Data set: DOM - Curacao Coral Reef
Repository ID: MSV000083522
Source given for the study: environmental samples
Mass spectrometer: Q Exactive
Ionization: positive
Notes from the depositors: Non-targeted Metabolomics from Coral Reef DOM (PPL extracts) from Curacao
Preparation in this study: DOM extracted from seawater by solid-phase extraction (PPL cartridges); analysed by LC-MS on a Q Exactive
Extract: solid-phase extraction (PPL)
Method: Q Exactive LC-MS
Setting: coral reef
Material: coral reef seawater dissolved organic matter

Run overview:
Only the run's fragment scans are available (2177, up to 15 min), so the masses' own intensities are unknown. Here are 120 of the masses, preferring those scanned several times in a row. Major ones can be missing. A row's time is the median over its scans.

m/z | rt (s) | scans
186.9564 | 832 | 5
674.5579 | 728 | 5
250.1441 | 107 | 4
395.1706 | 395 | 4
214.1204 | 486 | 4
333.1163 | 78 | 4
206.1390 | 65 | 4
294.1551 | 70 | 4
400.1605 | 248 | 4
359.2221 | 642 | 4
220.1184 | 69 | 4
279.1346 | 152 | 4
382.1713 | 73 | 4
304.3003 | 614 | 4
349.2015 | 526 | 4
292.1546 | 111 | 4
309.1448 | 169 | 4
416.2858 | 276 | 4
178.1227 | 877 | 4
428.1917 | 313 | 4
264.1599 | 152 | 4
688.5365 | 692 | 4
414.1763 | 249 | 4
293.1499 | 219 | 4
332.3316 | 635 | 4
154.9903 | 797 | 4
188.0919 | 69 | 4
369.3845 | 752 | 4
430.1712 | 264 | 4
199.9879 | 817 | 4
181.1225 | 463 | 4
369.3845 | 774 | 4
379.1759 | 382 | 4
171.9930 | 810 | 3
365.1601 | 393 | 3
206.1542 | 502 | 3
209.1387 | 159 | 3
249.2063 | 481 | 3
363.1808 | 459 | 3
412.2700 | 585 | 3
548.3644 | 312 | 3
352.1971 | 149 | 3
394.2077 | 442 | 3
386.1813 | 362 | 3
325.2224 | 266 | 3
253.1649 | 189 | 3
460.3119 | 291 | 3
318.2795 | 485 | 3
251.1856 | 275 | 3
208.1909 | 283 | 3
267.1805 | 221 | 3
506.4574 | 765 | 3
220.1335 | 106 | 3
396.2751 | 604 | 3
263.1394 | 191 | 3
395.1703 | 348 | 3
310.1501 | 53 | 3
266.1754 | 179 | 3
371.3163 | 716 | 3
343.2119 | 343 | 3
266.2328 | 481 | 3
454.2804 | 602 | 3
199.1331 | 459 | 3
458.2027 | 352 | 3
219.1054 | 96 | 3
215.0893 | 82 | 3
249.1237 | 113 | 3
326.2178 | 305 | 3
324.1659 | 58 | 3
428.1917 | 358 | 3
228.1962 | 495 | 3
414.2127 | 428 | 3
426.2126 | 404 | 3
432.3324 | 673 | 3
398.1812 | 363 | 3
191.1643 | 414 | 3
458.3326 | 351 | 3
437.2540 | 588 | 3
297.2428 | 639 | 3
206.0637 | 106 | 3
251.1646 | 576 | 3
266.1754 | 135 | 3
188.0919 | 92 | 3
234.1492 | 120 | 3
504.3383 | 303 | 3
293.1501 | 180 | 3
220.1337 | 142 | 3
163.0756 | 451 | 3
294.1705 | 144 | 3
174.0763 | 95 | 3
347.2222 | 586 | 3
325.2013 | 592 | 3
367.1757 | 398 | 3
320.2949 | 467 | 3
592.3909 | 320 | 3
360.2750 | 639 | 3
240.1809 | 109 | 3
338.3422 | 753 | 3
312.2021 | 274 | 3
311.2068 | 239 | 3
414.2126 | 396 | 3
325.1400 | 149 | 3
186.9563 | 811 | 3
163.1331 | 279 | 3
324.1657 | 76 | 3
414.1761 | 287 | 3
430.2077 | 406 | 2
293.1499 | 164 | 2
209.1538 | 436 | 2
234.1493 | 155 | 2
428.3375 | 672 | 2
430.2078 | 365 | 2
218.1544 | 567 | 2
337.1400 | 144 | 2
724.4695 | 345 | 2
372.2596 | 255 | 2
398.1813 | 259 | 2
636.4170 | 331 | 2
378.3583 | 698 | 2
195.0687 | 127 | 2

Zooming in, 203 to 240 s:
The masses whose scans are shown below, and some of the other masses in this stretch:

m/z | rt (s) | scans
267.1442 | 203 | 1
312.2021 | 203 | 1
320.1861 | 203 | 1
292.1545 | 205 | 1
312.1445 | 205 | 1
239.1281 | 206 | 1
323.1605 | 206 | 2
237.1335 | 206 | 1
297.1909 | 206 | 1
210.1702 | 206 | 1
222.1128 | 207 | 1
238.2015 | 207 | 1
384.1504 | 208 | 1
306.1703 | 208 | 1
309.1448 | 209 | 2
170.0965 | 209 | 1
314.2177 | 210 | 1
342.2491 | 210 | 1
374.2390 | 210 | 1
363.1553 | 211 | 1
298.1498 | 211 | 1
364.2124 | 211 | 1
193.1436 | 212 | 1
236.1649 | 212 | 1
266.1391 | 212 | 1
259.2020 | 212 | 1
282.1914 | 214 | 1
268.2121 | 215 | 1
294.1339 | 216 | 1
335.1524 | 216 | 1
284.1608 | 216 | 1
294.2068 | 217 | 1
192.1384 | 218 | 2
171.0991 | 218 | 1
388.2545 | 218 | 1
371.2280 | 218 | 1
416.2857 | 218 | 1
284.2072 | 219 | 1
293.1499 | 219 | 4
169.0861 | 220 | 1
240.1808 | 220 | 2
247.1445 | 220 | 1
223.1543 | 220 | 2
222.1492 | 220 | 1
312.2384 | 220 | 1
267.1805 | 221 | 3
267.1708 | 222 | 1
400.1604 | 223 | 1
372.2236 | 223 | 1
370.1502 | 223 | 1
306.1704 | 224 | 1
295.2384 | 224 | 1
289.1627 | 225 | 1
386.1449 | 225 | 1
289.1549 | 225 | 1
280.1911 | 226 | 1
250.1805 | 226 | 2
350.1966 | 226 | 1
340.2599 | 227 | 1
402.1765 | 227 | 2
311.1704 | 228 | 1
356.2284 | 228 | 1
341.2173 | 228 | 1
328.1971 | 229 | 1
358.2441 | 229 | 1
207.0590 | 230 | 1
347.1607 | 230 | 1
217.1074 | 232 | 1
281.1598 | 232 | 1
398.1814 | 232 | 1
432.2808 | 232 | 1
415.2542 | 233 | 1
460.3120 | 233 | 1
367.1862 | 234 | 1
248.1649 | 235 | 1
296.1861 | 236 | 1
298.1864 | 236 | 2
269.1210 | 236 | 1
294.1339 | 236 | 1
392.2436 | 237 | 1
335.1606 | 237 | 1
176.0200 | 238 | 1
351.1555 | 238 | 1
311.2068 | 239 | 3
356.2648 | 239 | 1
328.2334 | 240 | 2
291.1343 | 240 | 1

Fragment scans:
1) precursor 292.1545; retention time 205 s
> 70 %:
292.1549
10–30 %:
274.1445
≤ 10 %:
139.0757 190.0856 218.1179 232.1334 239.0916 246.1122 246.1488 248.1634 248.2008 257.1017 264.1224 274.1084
Composition C16H22NO4+; not identified further.
Annotated peaks:
- 292.1549 precursor
- 274.1445 C16H20NO3+ loss of H2O
- 264.1224 C14H18NO4+ loss of C2H4
- 246.1488 C15H20NO2+ loss of CH2O2
- 246.1122 C14H16NO3+ loss of C2H6O
- 232.1334 C14H18NO2+ loss of C2H4O2
- 218.1179 C13H16NO2+ loss of C3H6O2
- 190.0856 C11H12NO2+
- 139.0757 C8H11O2+

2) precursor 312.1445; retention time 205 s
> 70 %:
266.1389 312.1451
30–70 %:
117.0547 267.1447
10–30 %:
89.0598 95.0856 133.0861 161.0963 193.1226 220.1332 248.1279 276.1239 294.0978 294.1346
Ion C15H22NO6+, likely [M+H]+ of C15H21NO6; structure open.
Annotated peaks:
- 312.1451 precursor
- 294.1346 C15H20NO5+ loss of H2O
- 276.1239 C15H18NO4+ loss of 2 H2O
- 266.1389 C14H20NO4+ loss of CH2O2
- 248.1279 C14H18NO3+ loss of CH2O2 + H2O
- 220.1332 C13H18NO2+ loss of C2H4O4
- 193.1226 C12H17O2+
- 161.0963 C11H13O+
- 133.0861 C6H13O3+
- 117.0547 C5H9O3+
- 95.0856 C7H11+
- 89.0598 C4H9O2+
Candidates for C15H21NO6 [M+H]+, with the chance of each:
- Domoic acid, CC(=CC=CC(C)C(=O)O)C1CNC(C(=O)O)C1CC(=O)O, p=0.11
- something else, p=0.89

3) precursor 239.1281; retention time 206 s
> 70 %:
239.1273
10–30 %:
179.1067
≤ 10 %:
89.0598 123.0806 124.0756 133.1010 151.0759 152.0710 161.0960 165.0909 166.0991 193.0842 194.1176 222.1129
Ion C13H19O4+, likely [M+H]+ of C13H18O4; structure open.
Annotated peaks:
- 239.1273 precursor
- 179.1067 C11H15O2+ loss of C2H4O2
- 166.0991 C10H14O2+•
- 165.0909 C10H13O2+ loss of C3H6O2
- 161.0960 C11H13O+ loss of C2H6O3
- 151.0759 C9H11O2+ loss of C4H8O2
- 133.1010 C10H13+
- 123.0806 C8H11O+
- 89.0598 C4H9O2+

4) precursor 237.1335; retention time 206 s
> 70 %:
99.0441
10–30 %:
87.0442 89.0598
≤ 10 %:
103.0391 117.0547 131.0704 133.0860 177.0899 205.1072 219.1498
Ion C10H21O6+, likely [M+H]+ of C10H20O6; structure open.
Annotated peaks:
- 205.1072 C9H17O5+ loss of CH4O
- 131.0704 C6H11O3+
- 117.0547 C5H9O3+
- 99.0441 C5H7O2+
- 89.0598 C4H9O2+
- 87.0442 C4H7O2+
Candidates for C10H20O6 [M+H]+, with the chance of each:
- methyl 3-[2-[2-(2-hydroxyethoxy)ethoxy]ethoxy]propanoate, COC(=O)CCOCCOCCOCCO, p=0.07
- COCCOC(=O)CCOCCOCCO (in silico), p=0.04
- something else, p=0.89

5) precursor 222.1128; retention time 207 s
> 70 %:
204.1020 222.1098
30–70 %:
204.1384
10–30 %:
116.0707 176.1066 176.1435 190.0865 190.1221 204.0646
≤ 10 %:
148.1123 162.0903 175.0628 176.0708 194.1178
Precursor loses H2O to 204.1020, CH4O to 190.0865, CH2O2 to 176.1066, C2H6O to 176.0708. Small ions: 148.1123 C10H14N+, 116.0707 C5H10NO2+. No confident formula. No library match.

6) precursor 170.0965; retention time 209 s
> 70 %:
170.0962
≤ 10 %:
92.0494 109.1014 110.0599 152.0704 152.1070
Precursor loses C6H6 to 92.0494. Small ions: 92.0494 C6H6N+. No confident formula. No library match.

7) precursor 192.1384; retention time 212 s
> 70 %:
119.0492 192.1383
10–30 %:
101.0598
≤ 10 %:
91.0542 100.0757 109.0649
Composition C12H18NO+; not identified further.
Annotated peaks:
- 192.1383 precursor
- 119.0492 C8H7O+ loss of C4H11N
- 100.0757 C5H10NO+ loss of C7H8

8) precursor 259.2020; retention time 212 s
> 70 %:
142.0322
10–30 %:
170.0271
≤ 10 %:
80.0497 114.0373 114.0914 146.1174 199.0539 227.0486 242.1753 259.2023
Composition C13H27N2O3+; not identified further. This scan alone may not settle the call. Some main peaks are unassigned, so the spectrum may be mixed.

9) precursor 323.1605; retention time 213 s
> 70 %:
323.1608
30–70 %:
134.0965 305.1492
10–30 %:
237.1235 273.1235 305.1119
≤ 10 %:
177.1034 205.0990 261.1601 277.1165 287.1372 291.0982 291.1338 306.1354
Composition C16H23N2O5+; not identified further.
Annotated peaks:
- 323.1608 precursor
- 305.1492 C16H21N2O4+ loss of H2O
- 291.1338 C15H19N2O4+ loss of CH4O
- 273.1235 C15H17N2O3+
- 261.1601 C15H21N2O2+ loss of CH2O3
- 237.1235 C12H17N2O3+ loss of C4H6O2
- 134.0965 C9H12N+

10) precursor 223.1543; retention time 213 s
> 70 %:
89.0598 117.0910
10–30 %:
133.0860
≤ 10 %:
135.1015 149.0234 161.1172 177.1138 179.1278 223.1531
Composition C10H23O5+; not identified further.
Annotated peaks:
- 223.1531 precursor
- 133.0860 C6H13O3+ loss of C4H10O2
- 117.0910 C6H13O2+
- 89.0598 C4H9O2+

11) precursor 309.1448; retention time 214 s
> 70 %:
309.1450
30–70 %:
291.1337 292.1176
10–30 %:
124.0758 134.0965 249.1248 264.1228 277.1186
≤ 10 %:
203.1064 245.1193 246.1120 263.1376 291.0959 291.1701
Composition C15H21N2O5+; not identified further.
Annotated peaks:
- 309.1450 precursor
- 292.1176 C15H18NO5+ loss of NH3
- 291.1337 C15H19N2O4+ loss of H2O
- 277.1186 C14H17N2O4+ loss of CH4O
- 264.1228 C14H18NO4+ loss of CH3NO
- 246.1120 C14H16NO3+ loss of CH5NO2
- 203.1064 C13H15O2+
- 134.0965 C9H12N+
- 124.0758 C7H10NO+

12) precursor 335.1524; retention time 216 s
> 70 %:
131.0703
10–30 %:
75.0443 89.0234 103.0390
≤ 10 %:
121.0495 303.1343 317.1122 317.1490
Tentative formulas, best first: C15H27O6S+, score 0.61. The first would be C15H26O6S as [M+H]+. Assuming C15H27O6S+: assigned product ions: 131.0703 C6H11O3+, 103.0390 C4H7O3+, 89.0234 C3H5O3+, 75.0443 C3H7O2+. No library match.

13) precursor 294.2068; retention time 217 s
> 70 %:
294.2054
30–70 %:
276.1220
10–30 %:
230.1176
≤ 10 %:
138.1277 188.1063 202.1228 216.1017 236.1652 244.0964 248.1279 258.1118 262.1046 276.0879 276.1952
Best ion formula, uncertain: C17H28NO3+. This scan alone may not settle the call.

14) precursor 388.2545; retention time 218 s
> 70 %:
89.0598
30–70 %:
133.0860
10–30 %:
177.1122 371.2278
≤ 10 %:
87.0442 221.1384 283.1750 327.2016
Octaethylene glycol, OCCOCCOCCOCCOCCOCCOCCOCCO; C16H34O9, [M+NH4]+. No standard was run.
Annotated peaks:
- 371.2278 C16H35O9+ loss of NH3
- 177.1122 C8H17O4+ (piece *CCOCCOCCOCCO)
- 133.0860 C6H13O3+ (piece *CCOCCOCCO)
- 89.0598 C4H9O2+ (piece *CCOCCO)
- 87.0442 C4H7O2+
Candidates for C16H34O9 [M+NH4]+, with the chance of each:
- Octaethylene glycol, OCCOCCOCCOCCOCCOCCOCCOCCO, p=0.91
- something else, p=0.09

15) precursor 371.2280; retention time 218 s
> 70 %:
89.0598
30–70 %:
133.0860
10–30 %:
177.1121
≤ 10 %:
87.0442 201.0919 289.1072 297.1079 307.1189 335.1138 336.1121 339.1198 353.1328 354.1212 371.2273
Comes out with scan 14, and the two masses fit one molecule, C16H34O9, as [M+NH4]+ there and [M+H]+ here. [M+H]+ of C16H34O9; best candidate, uncertain: Octaethylene glycol, OCCOCCOCCOCCOCCOCCOCCOCCO.
Annotated peaks:
- 371.2273 precursor
- 177.1121 C8H17O4+
- 133.0860 C6H13O3+
- 89.0598 C4H9O2+
Candidates for C16H34O9 [M+H]+, with the chance of each:
- Octaethylene glycol, OCCOCCOCCOCCOCCOCCOCCOCCO, p=0.64
- something else, p=0.36

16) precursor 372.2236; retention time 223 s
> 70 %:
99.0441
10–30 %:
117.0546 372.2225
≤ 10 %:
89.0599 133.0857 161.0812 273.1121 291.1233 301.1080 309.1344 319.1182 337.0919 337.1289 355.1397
Ion C15H34NO9+, likely [M+NH4]+ of C15H30O9; structure open.
Annotated peaks:
- 372.2225 precursor
- 161.0812 C7H13O4+
- 117.0546 C5H9O3+
- 99.0441 C5H7O2+
- 89.0599 C4H9O2+

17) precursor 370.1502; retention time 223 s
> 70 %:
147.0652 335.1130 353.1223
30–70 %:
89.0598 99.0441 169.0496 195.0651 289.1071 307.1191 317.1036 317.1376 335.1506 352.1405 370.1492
Composition C17H24NO8+; not identified further.
Annotated peaks:
- 370.1492 precursor
- 353.1223 C17H21O8+ loss of NH3
- 335.1130 C17H19O7+ loss of H2O + NH3
- 289.1071 C16H17O5+
- 195.0651 C10H11O4+
- 169.0496 C8H9O4+
- 147.0652 C6H11O4+
- 99.0441 C5H7O2+
- 89.0598 C4H9O2+

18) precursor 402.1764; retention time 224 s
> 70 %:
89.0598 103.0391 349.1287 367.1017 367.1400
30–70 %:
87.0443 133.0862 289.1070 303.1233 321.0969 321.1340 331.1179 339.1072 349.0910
Precursor loses H2O + NH3 to 367.1400. Tentative formulas, best first: C18H28NO9+, score 0.90. The first would be C18H24O9 as [M+NH4]+. Assuming C18H28NO9+: assigned ions: 367.1400 C18H23O8+, 349.1287 C18H21O7+, 339.1072 C16H19O8+, 331.1179 C18H19O6+, 321.1340 C17H21O6+, 321.0969 C16H17O7+, 303.1233 C17H19O5+, 289.1070 C16H17O5+, 133.0862 C6H13O3+, 103.0391 C4H7O3+, 89.0598 C4H9O2+, 87.0443 C4H7O2+. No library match.

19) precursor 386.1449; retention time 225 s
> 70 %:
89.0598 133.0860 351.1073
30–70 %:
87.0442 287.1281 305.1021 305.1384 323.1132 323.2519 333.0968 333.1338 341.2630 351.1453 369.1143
Ion C17H24NO9+, likely [M+NH4]+ of C17H20O9; structure open.
Annotated peaks:
- 351.1073 C17H19O8+ loss of H2O + NH3
- 333.0968 C17H17O7+ loss of 2 H2O + NH3
- 323.1132 C16H19O7+ loss of CH5NO2
- 305.1021 C16H17O6+
- 133.0860 C6H13O3+
- 89.0598 C4H9O2+
- 87.0442 C4H7O2+

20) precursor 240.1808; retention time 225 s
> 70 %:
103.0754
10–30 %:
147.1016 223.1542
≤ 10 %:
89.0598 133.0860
Tetraglyme, COCCOCCOCCOCCOC; C10H22O5, [M+NH4]+. No standard was run.
Annotated peaks:
- 223.1542 C10H23O5+ loss of NH3
- 147.1016 C7H15O3+ (piece *CCOCCOCCOC)
- 103.0754 C5H11O2+ (piece *CCOCCOC)
Candidates for C10H22O5 [M+NH4]+, with the chance of each:
- Tetraglyme, COCCOCCOCCOCCOC, p=0.97
- something else, p=0.03

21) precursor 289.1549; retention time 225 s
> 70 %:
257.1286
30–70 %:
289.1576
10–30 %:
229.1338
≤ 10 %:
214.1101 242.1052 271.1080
[M+H]+ of C16H20N2O3; best candidate, uncertain: COC(=O)c1ccc(C)cc1C1=NC(C)(C(C)C)C(=O)N1.
Annotated peaks:
- 289.1576 precursor
- 257.1286 C15H17N2O2+ loss of CH4O
- 229.1338 C14H17N2O+ loss of C2H4O2
Candidates for C16H20N2O3 [M+H]+, with the chance of each:
- COC(=O)c1ccc(C)cc1C1=NC(C)(C(C)C)C(=O)N1, p=0.62
- Imazamethabenz methyl (meta), COC(=O)c1cc(C)ccc1C1=NC(C)(C(C)C)C(=O)N1, p=0.16
- Rollipyrrole, C=CC1=C(C)C(=O)NC1(C=C1NC(=O)C(CC)=C1C)OC, p=0.06
- CCC1=C(C)C(=O)NC1=Cc1[nH]c(C)c(C(=O)OC)c1C, p=0.04
- something else, p=0.12

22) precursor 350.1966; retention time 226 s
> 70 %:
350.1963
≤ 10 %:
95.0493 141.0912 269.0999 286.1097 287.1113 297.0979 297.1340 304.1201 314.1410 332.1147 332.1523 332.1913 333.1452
Small ions: 141.0912 C8H13O2+, 95.0493 C6H7O+. No confident formula. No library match.

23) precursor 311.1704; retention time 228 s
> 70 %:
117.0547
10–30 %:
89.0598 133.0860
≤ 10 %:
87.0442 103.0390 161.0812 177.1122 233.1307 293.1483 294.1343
Composition C13H27O8+; not identified further.
Annotated peaks:
- 161.0812 C7H13O4+
- 133.0860 C6H13O3+
- 117.0547 C5H9O3+
- 89.0598 C4H9O2+

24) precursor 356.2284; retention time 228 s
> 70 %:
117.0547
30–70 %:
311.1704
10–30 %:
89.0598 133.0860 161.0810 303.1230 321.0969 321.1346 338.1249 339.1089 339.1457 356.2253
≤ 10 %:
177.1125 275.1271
Ion C15H34NO8+, likely [M+NH4]+ of C15H30O8; structure open.
Annotated peaks:
- 356.2253 precursor
- 311.1704 C13H27O8+ loss of C2H7N
- 177.1125 C8H17O4+
- 161.0810 C7H13O4+
- 133.0860 C6H13O3+
- 117.0547 C5H9O3+
- 89.0598 C4H9O2+

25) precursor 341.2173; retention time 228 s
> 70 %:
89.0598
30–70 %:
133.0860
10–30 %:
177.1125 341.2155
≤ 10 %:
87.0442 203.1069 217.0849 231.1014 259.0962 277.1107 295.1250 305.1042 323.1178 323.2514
Ion C15H33O8+, likely [M+H]+ of C15H32O8; structure open.
Annotated peaks:
- 341.2155 precursor
- 177.1125 C8H17O4+
- 133.0860 C6H13O3+
- 89.0598 C4H9O2+
- 87.0442 C4H7O2+
Candidates for C15H32O8 [M+H]+, with the chance of each:
- COCCOCCOCCOCCOCCOCCOCCO, p=0.14
- something else, p=0.86

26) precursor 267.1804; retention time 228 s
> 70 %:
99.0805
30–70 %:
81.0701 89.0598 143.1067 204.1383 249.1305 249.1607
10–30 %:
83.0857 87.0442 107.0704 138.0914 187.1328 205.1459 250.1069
Small ions: 138.0914 C8H12NO+, 107.0704 C4H11O3+, 89.0598 C4H9O2+. Tentative formulas, best first: C12H27O6+, score 0.26. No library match.

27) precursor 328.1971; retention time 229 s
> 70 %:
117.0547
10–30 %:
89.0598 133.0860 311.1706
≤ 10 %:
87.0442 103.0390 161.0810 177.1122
Likely COC(=O)COCCOCCOCCOCCOCCO (C13H26O8, [M+NH4]+).
Annotated peaks:
- 311.1706 C13H27O8+ loss of NH3
- 177.1122 C8H17O4+ (piece *CCOCCOCCOCCO)
- 161.0810 C7H13O4+
- 133.0860 C6H13O3+ (piece *CCOCCOCCO)
- 117.0547 C5H9O3+
- 89.0598 C4H9O2+ (piece *CCOCCO)
Candidates for C13H26O8 [M+NH4]+, with the chance of each:
- COC(=O)COCCOCCOCCOCCOCCO, p=0.73
- something else, p=0.27

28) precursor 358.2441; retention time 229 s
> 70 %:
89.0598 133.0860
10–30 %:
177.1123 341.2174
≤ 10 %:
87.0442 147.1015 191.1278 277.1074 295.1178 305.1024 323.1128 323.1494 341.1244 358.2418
Appears at about the same time as scan 25, and the two masses fit one molecule, C15H32O8, as [M+H]+ there and [M+NH4]+ here. So this ion is probably C15H36NO8+.
Annotated peaks:
- 358.2418 precursor
- 341.2174 C15H33O8+ loss of NH3
- 191.1278 C9H19O4+
- 177.1123 C8H17O4+
- 147.1015 C7H15O3+
- 133.0860 C6H13O3+
- 89.0598 C4H9O2+
- 87.0442 C4H7O2+

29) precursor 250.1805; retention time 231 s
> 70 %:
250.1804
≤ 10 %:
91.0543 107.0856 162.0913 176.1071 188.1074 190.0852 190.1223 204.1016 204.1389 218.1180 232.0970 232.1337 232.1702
Composition C15H24NO2+; not identified further.
Annotated peaks:
- 250.1804 precursor
- 232.1702 C15H22NO+ loss of H2O
- 204.1389 C13H18NO+ loss of C2H6O
- 190.1223 C12H16NO+ loss of C3H8O
- 188.1074 C12H14NO+
- 176.1071 C11H14NO+ loss of C4H10O
- 162.0913 C10H12NO+ loss of C5H12O
- 107.0856 C8H11+
- 91.0543 C7H7+

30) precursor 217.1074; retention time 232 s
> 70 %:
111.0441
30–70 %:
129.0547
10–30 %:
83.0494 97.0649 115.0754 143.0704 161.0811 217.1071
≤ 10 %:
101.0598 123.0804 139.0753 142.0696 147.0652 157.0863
Composition C10H17O5+; not identified further.
Annotated peaks:
- 217.1071 precursor
- 161.0811 C7H13O4+ loss of C3H4O
- 147.0652 C6H11O4+ loss of C4H6O
- 143.0704 C7H11O3+ loss of C3H6O2
- 129.0547 C6H9O3+ loss of C4H8O2
- 123.0804 C8H11O+ loss of C2H6O4
- 115.0754 C6H11O2+
- 111.0441 C6H7O2+
- 101.0598 C5H9O2+
- 97.0649 C6H9O+
- 83.0494 C5H7O+

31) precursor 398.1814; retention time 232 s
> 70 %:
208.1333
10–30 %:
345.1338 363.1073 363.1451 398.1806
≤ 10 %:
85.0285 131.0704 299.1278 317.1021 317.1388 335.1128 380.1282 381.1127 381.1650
Composition C19H28NO8+; not identified further.
Annotated peaks:
- 398.1806 precursor
- 363.1451 C19H23O7+ loss of H2O + NH3
- 345.1338 C19H21O6+ loss of 2 H2O + NH3
- 335.1128 C17H19O7+
- 317.1388 C18H21O5+
- 317.1021 C17H17O6+
- 299.1278 C18H19O4+
- 208.1333 C12H18NO2+
- 131.0704 C6H11O3+
- 85.0285 C4H5O2+

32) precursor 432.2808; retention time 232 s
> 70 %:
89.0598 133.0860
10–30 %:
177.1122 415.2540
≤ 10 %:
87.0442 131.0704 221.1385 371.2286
Likely Nonaethylene glycol, OCCOCCOCCOCCOCCOCCOCCOCCOCCO (C18H38O10, [M+NH4]+).
Annotated peaks:
- 415.2540 C18H39O10+ loss of NH3
- 177.1122 C8H17O4+ (piece *CCOCCOCCOCCO)
- 133.0860 C6H13O3+ (piece *CCOCCOCCO)
- 89.0598 C4H9O2+ (piece *CCOCCO)
- 87.0442 C4H7O2+
Candidates for C18H38O10 [M+NH4]+, with the chance of each:
- Nonaethylene glycol, OCCOCCOCCOCCOCCOCCOCCOCCOCCO, p=0.88
- something else, p=0.12

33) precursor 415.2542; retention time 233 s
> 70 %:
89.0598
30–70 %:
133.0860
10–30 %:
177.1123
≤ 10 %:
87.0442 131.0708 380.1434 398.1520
Elutes with scan 32, and the two masses fit one molecule, C18H38O10, as [M+NH4]+ there and [M+H]+ here. Tentative: Nonaethylene glycol (C18H38O10, [M+H]+), C(COCCO)OCCOCCOCCOCCOCCOCCOCCO, or a close isomer.
Annotated peaks:
- 177.1123 C8H17O4+
- 133.0860 C6H13O3+
- 131.0708 C6H11O3+
- 89.0598 C4H9O2+
- 87.0442 C4H7O2+

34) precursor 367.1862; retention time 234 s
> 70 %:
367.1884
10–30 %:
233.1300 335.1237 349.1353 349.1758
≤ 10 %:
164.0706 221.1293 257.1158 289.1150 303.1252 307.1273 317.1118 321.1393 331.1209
Precursor loses H2O to 349.1758. No confident formula. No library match.

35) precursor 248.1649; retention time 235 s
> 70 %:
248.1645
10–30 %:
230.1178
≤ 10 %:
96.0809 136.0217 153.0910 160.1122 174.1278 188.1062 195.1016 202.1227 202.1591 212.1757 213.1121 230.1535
Ion C15H22NO2+, likely [M+H]+ of C15H21NO2; structure open.
Annotated peaks:
- 248.1645 precursor
- 230.1535 C15H20NO+ loss of H2O
- 202.1591 C14H20N+ loss of CH2O2
- 202.1227 C13H16NO+ loss of C2H6O
- 188.1062 C12H14NO+ loss of C3H8O
- 174.1278 C12H16N+ loss of C3H6O2
- 160.1122 C11H14N+ loss of C4H8O2
- 153.0910 C9H13O2+ loss of C6H9N
- 96.0809 C6H10N+

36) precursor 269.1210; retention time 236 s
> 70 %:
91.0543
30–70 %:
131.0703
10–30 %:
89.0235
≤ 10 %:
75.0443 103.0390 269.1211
Tentative formulas, best first: C14H21O3S+, score 0.64. Assuming C14H21O3S+: peaks explained: 131.0703 C6H11O3+, 103.0390 C4H7O3+, 91.0543 C7H7+, 89.0235 C3H5O3+, 75.0443 C3H7O2+. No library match.

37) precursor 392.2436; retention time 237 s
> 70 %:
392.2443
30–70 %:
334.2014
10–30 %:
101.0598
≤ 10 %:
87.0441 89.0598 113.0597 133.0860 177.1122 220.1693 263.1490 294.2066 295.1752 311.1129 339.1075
Best ion formula, uncertain: C22H34NO5+.
Annotated peaks:
- 392.2443 precursor
- 334.2014 C19H28NO4+ loss of C3H6O
- 294.2066 C17H28NO3+ loss of C5H6O2
- 113.0597 C6H9O2+
- 101.0598 C5H9O2+

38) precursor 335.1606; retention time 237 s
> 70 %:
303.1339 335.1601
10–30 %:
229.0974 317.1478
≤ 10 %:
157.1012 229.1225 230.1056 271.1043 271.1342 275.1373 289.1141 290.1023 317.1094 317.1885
Best ion formula, uncertain: C17H23N2O5+.
Annotated peaks:
- 335.1601 precursor
- 303.1339 C16H19N2O4+ loss of CH4O
- 290.1023 C15H16NO5+ loss of C2H7N
- 229.1225 C15H17O2+
- 229.0974 C13H13N2O2+
- 157.1012 C12H13+

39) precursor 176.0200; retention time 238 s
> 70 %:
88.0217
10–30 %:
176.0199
Composition C6H10NOS2+; not identified further. This scan alone may not settle the call.
Annotated peaks:
- 176.0199 precursor
- 88.0217 C3H6NS+ loss of C3H4OS
Candidates for C6H11NO2S2 [M+H-H2O]+, with the chance of each:
- 3-(dimethylcarbamothioylsulfanyl)propanoic acid, CN(C)C(=S)SCCC(=O)O, p=0.24
- something else, p=0.76

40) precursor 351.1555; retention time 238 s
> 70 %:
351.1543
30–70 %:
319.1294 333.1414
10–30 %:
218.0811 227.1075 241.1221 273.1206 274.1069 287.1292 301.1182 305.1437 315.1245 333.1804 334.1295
Best ion formula, uncertain: C17H23N2O6+. This scan alone may not settle the call.
Annotated peaks:
- 351.1543 precursor
- 334.1295 C17H20NO6+ loss of NH3
- 319.1294 C16H19N2O5+ loss of CH4O
- 301.1182 C16H17N2O4+
- 274.1069 C15H16NO4+ loss of C2H7NO2
- 273.1206 C12H19NO6+•
- 241.1221 C16H17O2+
- 227.1075 C15H15O2+
- 218.0811 C12H12NO3+

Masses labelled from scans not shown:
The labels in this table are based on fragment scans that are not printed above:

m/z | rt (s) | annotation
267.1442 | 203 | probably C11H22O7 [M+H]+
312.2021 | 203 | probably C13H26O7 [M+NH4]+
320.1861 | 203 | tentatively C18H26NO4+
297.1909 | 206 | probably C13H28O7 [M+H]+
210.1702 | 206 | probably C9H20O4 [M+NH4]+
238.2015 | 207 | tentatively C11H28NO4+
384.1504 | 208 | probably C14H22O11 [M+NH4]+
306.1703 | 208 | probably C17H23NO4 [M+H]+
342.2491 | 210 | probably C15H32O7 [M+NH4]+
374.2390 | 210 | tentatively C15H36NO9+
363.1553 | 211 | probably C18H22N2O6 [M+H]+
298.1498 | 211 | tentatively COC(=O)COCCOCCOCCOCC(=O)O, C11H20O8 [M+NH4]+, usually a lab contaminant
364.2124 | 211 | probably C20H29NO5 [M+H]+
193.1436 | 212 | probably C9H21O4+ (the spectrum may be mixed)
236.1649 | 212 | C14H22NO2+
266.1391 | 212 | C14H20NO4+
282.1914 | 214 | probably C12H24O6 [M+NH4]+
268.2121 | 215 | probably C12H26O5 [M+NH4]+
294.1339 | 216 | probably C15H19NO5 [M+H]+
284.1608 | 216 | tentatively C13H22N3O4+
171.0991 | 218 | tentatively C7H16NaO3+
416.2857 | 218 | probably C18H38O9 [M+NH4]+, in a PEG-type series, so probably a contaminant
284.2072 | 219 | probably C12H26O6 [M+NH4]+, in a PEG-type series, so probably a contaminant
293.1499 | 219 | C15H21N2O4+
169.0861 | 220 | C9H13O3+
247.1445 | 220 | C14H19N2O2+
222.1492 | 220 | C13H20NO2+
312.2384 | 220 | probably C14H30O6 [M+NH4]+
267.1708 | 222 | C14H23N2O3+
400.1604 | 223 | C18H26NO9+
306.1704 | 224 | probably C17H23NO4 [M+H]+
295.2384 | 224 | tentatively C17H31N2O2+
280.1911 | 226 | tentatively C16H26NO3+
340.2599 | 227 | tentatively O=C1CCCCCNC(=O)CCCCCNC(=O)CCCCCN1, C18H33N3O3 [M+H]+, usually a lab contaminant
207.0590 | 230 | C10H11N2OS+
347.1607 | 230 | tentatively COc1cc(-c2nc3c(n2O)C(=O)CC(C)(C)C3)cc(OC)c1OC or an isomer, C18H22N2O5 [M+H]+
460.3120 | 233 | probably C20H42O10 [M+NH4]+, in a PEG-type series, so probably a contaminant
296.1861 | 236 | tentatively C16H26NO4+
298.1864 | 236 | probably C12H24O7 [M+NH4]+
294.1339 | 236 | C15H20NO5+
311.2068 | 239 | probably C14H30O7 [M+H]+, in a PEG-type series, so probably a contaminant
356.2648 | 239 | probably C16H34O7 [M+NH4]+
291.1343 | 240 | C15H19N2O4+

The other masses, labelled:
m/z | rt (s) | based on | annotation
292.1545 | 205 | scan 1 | C16H22NO4+
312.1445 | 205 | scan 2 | probably C15H21NO6 [M+H]+
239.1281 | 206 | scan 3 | probably C13H18O4 [M+H]+
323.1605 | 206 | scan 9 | C16H23N2O5+
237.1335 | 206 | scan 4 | probably C10H20O6 [M+H]+
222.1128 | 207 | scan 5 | unassigned
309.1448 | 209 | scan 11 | C15H21N2O5+
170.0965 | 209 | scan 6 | unassigned
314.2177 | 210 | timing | probably [M+NH4]+ of the molecule that gives 297.1909 (C13H28O7)
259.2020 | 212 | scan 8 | probably C13H27N2O3+ (the spectrum may be mixed)
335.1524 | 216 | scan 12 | unassigned
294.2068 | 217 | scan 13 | tentatively C17H28NO3+
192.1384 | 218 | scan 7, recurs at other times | C12H18NO+ (perhaps background, or a peak's tail)
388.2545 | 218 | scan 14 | Octaethylene glycol, C16H34O9 [M+NH4]+, usually a lab contaminant
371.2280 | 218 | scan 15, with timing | probably [M+H]+ of the molecule that gives 388.2545 (Octaethylene glycol), usually a lab contaminant
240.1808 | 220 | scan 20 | Tetraglyme, C10H22O5 [M+NH4]+, usually a lab contaminant
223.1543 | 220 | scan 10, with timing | probably [M+H]+ of the molecule that gives 240.1808 (Tetraglyme), usually a lab contaminant
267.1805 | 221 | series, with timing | probably [M+H]+ of the molecule that gives 284.2072 (C12H26O6), in a PEG-type series, so probably a contaminant
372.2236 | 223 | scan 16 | probably C15H30O9 [M+NH4]+, in a PEG-type series, so probably a contaminant
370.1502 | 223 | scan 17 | C17H24NO8+
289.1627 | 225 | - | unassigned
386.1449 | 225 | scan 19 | probably C17H20O9 [M+NH4]+
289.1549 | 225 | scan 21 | tentatively COC(=O)c1ccc(C)cc1C1=NC(C)(C(C)C)C(=O)N1, C16H20N2O3 [M+H]+
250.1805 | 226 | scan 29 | C15H24NO2+
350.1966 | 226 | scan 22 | unassigned
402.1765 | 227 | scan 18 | unassigned
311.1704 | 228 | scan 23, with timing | probably [M+H]+ of the molecule that gives 328.1971 (likely COC(=O)COCCOCCOCCOCCOCCO), usually a lab contaminant
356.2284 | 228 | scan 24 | probably C15H30O8 [M+NH4]+
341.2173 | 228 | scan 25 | probably C15H32O8 [M+H]+
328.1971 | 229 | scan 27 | likely COC(=O)COCCOCCOCCOCCOCCO, C13H26O8 [M+NH4]+, usually a lab contaminant
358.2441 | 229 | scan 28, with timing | probably [M+NH4]+ of the molecule that gives 341.2173 (C15H32O8)
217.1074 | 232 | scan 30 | C10H17O5+
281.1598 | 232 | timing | probably [M+H]+ of the molecule that gives 298.1864 (C12H24O7)
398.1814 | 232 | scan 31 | C19H28NO8+
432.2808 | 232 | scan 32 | likely Nonaethylene glycol, C18H38O10 [M+NH4]+, usually a lab contaminant
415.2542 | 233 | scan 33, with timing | probably [M+H]+ of the molecule that gives 432.2808 (likely Nonaethylene glycol), usually a lab contaminant
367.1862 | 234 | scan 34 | unassigned
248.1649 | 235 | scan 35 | probably C15H21NO2 [M+H]+
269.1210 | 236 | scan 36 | unassigned
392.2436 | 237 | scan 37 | tentatively C22H34NO5+
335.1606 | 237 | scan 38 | tentatively C17H23N2O5+
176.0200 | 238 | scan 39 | probably C6H10NOS2+
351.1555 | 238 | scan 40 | tentatively C17H23N2O6+
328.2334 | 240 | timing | probably [M+NH4]+ of the molecule that gives 311.2068 (C14H30O7), in a PEG-type series, so probably a contaminant

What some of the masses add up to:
- At 206 s, 2 masses probably come from one molecule, C13H28O7: 297.1909 [M+H]+ and 314.2177 [M+NH4]+.
- At 218 s, 2 masses probably come from one molecule, Octaethylene glycol (C16H34O9), usually a lab contaminant: 388.2545 [M+NH4]+ and 371.2280 [M+H]+.
- At 219 s, 2 masses probably come from one molecule, C12H26O6, in a PEG-type series, so probably a contaminant: 284.2072 [M+NH4]+ and 267.1805 [M+H]+.
- At 220 s, 2 masses probably come from one molecule, Tetraglyme (C10H22O5), usually a lab contaminant: 240.1808 [M+NH4]+ and 223.1543 [M+H]+.
- At 228 s, 2 masses probably come from one molecule, C15H32O8: 341.2173 [M+H]+ and 358.2441 [M+NH4]+.
- At 229 s, 2 masses probably come from one molecule, likely COC(=O)COCCOCCOCCOCCOCCO (C13H26O8), usually a lab contaminant: 328.1971 [M+NH4]+ and 311.1704 [M+H]+.
- At 232 s, 2 masses probably come from one molecule, likely Nonaethylene glycol (C18H38O10), usually a lab contaminant: 432.2808 [M+NH4]+ and 415.2542 [M+H]+.
- At 236 s, 2 masses probably come from one molecule, C12H24O7: 298.1864 [M+NH4]+ and 281.1598 [M+H]+.
- At 239 s, 2 masses probably come from one molecule, C14H30O7, in a PEG-type series, so probably a contaminant: 311.2068 [M+H]+ and 328.2334 [M+NH4]+.